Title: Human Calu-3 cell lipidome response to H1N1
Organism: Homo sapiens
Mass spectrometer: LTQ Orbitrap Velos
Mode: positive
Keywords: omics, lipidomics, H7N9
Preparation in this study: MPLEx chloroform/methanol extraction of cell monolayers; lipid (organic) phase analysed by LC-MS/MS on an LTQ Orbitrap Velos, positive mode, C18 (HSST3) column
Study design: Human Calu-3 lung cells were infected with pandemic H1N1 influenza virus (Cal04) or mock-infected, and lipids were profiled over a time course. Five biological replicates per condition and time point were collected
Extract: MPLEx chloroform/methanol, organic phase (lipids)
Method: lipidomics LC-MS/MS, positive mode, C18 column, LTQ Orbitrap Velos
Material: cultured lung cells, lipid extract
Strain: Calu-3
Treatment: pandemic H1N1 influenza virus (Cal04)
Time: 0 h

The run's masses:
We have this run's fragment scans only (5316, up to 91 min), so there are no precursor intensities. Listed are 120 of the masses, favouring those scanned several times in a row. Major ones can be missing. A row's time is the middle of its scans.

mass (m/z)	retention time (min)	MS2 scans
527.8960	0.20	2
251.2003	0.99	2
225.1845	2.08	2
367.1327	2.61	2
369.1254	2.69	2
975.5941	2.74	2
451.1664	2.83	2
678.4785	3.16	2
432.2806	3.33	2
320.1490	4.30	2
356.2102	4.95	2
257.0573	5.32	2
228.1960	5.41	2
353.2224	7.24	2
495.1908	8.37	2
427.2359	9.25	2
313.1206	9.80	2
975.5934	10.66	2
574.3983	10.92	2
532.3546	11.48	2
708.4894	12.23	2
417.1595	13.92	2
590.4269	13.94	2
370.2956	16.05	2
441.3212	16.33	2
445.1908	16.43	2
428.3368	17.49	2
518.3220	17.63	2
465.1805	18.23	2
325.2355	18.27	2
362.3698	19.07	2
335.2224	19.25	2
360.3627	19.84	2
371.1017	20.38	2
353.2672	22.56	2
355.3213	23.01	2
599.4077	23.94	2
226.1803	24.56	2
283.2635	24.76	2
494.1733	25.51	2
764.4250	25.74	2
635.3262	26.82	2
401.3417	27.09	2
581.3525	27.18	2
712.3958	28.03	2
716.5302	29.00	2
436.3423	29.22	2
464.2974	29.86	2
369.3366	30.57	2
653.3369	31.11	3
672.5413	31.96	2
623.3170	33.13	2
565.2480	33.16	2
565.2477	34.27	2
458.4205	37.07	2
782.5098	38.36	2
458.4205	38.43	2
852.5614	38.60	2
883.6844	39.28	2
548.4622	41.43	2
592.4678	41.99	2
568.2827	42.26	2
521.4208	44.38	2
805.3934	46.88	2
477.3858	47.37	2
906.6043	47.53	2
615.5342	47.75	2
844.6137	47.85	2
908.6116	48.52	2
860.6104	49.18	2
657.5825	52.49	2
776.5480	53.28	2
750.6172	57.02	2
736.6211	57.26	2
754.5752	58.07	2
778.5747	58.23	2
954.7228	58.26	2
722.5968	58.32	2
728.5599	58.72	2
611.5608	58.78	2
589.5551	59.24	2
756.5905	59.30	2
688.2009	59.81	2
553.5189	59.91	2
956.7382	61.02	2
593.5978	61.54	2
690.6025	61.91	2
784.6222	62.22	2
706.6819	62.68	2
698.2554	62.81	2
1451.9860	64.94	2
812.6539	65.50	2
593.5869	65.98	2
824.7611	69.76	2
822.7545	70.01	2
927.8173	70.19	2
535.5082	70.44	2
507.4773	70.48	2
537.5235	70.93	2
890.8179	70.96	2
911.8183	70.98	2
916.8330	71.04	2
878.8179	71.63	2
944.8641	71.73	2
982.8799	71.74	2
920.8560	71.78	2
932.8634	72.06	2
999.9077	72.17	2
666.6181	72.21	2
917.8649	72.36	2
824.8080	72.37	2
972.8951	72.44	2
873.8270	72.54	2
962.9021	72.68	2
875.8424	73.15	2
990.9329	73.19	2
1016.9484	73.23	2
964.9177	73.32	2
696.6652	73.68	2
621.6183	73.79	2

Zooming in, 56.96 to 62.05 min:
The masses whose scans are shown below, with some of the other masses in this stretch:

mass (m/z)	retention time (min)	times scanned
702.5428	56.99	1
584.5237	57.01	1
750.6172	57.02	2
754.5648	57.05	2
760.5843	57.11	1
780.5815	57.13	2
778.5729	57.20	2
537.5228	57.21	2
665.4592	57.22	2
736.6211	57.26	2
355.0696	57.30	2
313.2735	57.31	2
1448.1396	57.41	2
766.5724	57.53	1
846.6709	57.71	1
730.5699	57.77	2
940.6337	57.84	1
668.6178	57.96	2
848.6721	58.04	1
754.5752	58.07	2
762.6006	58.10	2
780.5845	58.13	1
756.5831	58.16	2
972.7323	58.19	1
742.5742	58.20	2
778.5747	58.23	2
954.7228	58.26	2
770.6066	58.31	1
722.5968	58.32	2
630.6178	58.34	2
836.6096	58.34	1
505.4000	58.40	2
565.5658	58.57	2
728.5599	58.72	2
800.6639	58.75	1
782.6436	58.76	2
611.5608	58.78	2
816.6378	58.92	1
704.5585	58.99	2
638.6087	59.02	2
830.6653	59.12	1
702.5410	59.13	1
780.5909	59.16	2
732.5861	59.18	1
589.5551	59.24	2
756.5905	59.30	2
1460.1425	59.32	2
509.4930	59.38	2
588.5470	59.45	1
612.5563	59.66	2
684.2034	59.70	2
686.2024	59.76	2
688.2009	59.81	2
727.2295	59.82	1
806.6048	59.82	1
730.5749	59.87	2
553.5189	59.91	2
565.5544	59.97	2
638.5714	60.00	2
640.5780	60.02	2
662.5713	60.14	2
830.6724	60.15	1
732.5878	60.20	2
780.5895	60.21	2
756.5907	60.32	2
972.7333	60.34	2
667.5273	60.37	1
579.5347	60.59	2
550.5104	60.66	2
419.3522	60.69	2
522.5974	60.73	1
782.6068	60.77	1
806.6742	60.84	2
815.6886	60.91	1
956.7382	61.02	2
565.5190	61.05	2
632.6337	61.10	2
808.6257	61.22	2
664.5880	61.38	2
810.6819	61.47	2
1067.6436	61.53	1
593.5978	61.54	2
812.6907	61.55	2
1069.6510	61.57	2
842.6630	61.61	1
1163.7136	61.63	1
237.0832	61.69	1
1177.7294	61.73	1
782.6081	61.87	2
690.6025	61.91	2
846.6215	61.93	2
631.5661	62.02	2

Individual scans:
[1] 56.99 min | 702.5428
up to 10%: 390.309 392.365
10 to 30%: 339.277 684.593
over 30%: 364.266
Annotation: Tentative composition C39H77NO7P+. A better scan would help confirm this.

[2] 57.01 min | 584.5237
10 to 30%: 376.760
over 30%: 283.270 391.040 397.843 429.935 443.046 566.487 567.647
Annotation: Tentative composition C35H70NO5+. A better scan would help confirm this.

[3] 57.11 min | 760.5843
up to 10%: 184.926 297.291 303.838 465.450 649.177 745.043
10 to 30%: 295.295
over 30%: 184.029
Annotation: Tentative composition C42H83NO8P+.

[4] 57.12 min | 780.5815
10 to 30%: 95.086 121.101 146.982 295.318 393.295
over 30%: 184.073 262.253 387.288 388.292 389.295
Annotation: Tentative composition C45H81NO7P+. The selected precursor is its M+2 isotope peak.

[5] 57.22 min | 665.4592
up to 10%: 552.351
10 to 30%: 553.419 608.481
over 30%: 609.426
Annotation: Tentative composition C42H64O4P+. The selected precursor is its M+2 isotope peak.

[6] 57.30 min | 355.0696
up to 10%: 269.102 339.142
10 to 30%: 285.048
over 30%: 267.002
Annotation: Reads as siloxane background ion. A better scan would help confirm this.

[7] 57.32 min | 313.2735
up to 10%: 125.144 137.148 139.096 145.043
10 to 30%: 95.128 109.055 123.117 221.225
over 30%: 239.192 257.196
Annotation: Composition C19H37O3+; not identified further. A better scan would help confirm this.

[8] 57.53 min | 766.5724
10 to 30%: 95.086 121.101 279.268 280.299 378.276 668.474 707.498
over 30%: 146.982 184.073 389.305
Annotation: Composition C44H81NO7P+; not identified further.

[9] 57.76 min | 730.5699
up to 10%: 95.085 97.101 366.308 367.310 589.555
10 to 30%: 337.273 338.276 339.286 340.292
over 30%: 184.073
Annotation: Fragments with one fitting formula: 97.101 C7H13+, 95.085 C7H11+.

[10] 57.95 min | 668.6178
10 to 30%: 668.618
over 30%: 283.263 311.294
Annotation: Tentative composition C41H82NO5+.

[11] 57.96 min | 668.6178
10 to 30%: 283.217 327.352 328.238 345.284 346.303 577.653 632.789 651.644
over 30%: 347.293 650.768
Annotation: Composition C41H82NO5+; not identified further. A better scan would help confirm this.

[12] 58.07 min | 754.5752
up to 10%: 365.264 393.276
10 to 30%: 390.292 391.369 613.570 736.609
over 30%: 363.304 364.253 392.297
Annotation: Tentative composition C43H81NO7P+.

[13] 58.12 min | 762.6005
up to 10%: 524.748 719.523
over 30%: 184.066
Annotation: Tentative composition C42H85NO8P+.

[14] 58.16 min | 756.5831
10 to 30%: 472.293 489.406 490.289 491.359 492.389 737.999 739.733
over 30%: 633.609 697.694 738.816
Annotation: Tentative composition C43H81NO7P+. The selected precursor is its M+2 isotope peak.

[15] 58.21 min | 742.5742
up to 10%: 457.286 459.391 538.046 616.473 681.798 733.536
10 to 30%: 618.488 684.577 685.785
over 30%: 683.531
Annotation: Tentative composition C42H81NO7P+. A better scan would help confirm this.

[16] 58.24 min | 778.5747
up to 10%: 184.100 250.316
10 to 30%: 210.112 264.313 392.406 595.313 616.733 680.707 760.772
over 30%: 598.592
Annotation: Fragments: 598.592 C41H76NO+, 210.112 C11H16NO3+. Tentative composition C45H81NO7P+.

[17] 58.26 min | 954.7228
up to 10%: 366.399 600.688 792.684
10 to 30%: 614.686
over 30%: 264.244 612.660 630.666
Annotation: Composition C54H100NO12+; not identified further. A better scan would help confirm this.

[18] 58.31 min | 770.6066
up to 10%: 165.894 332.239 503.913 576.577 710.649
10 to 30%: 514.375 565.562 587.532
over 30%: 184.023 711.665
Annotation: Tentative composition C44H85NO7P+.

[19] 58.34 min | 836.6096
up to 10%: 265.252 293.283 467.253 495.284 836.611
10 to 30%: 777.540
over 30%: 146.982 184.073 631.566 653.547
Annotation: Fragment formulas: 777.540 C43H79NaO8P+, 495.284 C25H45NaO6P+, 467.253 C23H41NaO6P+, 293.283 C20H37O+, 265.252 C18H33O+, 146.982 C2H5NaO4P+. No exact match. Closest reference: PC 34:1 ([M+Na]+ 782.5670), shifted by +54.0470 (+C4H6). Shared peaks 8, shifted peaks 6. Formula C46H88NO8P, [M+Na]+. The link is tentative.

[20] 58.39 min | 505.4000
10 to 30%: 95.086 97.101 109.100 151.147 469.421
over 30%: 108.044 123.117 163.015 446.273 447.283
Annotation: Fragments with one fitting formula: 123.117 C9H15+, 108.044 C6H6NO+, 97.101 C7H13+, 95.086 C7H11+.

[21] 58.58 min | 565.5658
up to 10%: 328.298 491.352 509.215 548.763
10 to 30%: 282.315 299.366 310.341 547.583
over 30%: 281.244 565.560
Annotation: Composition C36H73N2O2+; not identified further. A better scan would help confirm this. Some main peaks are unassigned, so the spectrum may be mixed.

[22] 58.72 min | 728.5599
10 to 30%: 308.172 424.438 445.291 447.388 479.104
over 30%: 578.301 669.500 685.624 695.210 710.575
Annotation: Composition C41H79NO7P+; not identified further. A better scan would help confirm this.

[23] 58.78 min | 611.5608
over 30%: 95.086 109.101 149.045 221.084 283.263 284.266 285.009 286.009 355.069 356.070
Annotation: Fragments with one fitting formula: 149.045 C5H9O5+, 109.101 C8H13+, 95.086 C7H11+.

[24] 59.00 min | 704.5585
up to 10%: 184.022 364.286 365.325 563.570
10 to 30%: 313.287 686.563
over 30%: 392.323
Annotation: Composition C39H79NO7P+; not identified further. A better scan would help confirm this.

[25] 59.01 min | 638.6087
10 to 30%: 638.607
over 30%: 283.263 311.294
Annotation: Peaks explained: 311.294 C20H39O2+, 283.263 C18H35O2+. Tentative composition C40H80NO4+.

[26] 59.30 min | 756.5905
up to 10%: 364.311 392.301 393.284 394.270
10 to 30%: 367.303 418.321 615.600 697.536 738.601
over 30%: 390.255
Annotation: Composition C43H83NO7P+; not identified further. A better scan would help confirm this.

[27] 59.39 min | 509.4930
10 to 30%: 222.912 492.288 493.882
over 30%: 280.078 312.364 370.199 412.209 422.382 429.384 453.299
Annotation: Tentative composition C33H65O3+. A better scan would help confirm this. Some main peaks are unassigned, so the spectrum may be mixed.

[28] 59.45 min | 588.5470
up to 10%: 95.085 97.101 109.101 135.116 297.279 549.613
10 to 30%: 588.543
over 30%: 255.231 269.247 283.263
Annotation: Fragments with one fitting formula: 135.116 C10H15+, 109.101 C8H13+, 97.101 C7H13+, 95.085 C7H11+. Ranked ion formulas (unconfirmed): C37H70N3O2+ 0.11.

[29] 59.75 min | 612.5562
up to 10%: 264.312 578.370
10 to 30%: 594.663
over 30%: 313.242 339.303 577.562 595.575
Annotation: Tentative composition C37H74NO5+. A better scan would help confirm this. Some main peaks are unassigned, so the spectrum may be mixed.

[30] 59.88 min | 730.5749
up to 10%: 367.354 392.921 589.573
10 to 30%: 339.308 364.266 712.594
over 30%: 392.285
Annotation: Composition C41H81NO7P+; not identified further. A better scan would help confirm this.

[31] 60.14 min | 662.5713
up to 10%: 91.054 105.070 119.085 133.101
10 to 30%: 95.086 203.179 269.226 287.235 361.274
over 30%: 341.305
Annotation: Level 3: C41H72O5 | [M+NH4]+ | DG 18:0_20:4 or isomer.

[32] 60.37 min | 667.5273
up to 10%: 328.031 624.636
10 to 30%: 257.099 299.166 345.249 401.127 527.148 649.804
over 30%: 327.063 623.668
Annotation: Composition C41H72NaO5+; not identified further. Another ion of the same compound would help confirm this.

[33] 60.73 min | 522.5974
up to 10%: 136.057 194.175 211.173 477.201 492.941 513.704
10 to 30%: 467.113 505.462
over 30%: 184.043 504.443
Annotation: Tentative composition C36H76N+. Some main peaks are unassigned, so the spectrum may be mixed.

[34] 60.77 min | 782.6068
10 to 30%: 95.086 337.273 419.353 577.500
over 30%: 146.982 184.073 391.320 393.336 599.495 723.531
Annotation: Composition C45H85NO7P+; not identified further.

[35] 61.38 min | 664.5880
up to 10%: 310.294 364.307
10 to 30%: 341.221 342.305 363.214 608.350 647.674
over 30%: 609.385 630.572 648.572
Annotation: Tentative composition C41H78NO5+. Some main peaks are unassigned, so the spectrum may be mixed.

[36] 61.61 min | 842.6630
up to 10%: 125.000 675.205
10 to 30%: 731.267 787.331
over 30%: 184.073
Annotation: phosphatidylcholine; PC 40:2; C48H92NO8P; [M+H]+. Sum composition; the individual chains are not resolved.

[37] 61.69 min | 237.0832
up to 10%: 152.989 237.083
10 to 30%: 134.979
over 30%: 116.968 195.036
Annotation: Reads as inorganic or metal-containing ion.

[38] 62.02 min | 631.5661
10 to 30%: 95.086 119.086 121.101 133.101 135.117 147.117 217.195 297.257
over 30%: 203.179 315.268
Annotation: Composition C41H75O4+; not identified further.

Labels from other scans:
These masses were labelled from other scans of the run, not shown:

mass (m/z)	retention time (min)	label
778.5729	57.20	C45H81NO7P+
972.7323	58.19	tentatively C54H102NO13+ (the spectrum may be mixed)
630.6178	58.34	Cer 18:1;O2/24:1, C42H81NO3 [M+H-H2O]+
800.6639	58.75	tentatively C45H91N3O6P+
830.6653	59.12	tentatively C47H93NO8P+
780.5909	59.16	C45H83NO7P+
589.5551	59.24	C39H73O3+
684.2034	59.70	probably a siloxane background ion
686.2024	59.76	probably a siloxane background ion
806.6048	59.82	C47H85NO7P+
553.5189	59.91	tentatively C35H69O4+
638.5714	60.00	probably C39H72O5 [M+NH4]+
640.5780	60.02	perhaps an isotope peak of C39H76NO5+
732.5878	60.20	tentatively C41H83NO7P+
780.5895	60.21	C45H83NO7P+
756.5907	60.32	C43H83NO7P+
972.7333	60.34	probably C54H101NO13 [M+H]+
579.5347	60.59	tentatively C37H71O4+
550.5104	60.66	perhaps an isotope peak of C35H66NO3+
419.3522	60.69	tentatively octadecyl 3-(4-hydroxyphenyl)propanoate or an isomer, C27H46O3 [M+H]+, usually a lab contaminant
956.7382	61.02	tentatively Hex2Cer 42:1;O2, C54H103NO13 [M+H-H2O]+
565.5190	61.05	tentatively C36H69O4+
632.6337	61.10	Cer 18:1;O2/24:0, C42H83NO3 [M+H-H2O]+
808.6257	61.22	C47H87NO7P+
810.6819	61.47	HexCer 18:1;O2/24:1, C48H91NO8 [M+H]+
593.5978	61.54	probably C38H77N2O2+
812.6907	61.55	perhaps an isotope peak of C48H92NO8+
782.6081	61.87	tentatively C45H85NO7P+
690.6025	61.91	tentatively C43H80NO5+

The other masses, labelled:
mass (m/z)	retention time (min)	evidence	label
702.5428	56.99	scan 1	tentatively C39H77NO7P+
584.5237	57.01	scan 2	tentatively C35H70NO5+
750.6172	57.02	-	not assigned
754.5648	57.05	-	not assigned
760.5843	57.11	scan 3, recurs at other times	tentatively C42H83NO8P+ (perhaps background, or a peak's tail)
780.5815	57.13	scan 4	perhaps an isotope peak of C45H81NO7P+
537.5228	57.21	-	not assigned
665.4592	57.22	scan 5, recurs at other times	perhaps an isotope peak of C42H64O4P+ (perhaps background, or a peak's tail)
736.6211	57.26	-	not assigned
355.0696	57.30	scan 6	probably a siloxane background ion
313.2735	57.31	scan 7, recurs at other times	probably C19H37O3+ (perhaps background, or a peak's tail)
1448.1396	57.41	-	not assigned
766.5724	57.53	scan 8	C44H81NO7P+
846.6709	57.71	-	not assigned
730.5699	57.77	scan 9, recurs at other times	not assigned (perhaps background, or a peak's tail)
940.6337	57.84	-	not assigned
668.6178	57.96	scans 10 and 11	tentatively C41H82NO5+
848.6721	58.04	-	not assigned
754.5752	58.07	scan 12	tentatively C43H81NO7P+
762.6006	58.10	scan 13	tentatively C42H85NO8P+
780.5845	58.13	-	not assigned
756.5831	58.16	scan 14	perhaps an isotope peak of C43H81NO7P+
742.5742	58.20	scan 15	tentatively C42H81NO7P+
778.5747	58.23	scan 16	tentatively C45H81NO7P+
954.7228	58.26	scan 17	probably C54H100NO12+
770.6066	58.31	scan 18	tentatively C44H85NO7P+
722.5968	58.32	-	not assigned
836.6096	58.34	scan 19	probably C46H88NO8P [M+Na]+
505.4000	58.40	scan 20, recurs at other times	not assigned (perhaps background, or a peak's tail)
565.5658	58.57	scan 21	probably C36H73N2O2+ (the spectrum may be mixed)
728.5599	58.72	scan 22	probably C41H79NO7P+
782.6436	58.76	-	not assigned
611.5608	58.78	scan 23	not assigned
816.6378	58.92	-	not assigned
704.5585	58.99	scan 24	probably C39H79NO7P+
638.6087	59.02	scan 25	tentatively C40H80NO4+
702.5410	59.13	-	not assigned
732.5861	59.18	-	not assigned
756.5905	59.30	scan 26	probably C43H83NO7P+
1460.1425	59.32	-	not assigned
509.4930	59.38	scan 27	tentatively C33H65O3+ (the spectrum may be mixed)
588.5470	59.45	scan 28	not assigned
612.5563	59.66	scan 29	tentatively C37H74NO5+ (the spectrum may be mixed)
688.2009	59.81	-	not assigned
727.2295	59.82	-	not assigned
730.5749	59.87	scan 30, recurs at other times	probably C41H81NO7P+ (perhaps background, or a peak's tail)
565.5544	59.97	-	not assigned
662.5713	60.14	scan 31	tentatively DG 18:0_20:4 or an isomer, C41H72O5 [M+NH4]+
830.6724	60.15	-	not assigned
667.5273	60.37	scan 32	probably C41H72NaO5+
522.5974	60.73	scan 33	tentatively C36H76N+ (the spectrum may be mixed)
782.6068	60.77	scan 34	C45H85NO7P+
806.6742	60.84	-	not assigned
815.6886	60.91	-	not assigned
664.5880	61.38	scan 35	tentatively C41H78NO5+ (the spectrum may be mixed)
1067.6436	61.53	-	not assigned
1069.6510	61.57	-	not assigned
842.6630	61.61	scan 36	PC 40:2, C48H92NO8P [M+H]+
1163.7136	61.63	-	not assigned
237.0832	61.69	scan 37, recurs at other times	probably an inorganic or metal-containing ion (perhaps background, or a peak's tail)
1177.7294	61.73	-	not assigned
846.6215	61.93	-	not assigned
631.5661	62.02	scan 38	C41H75O4+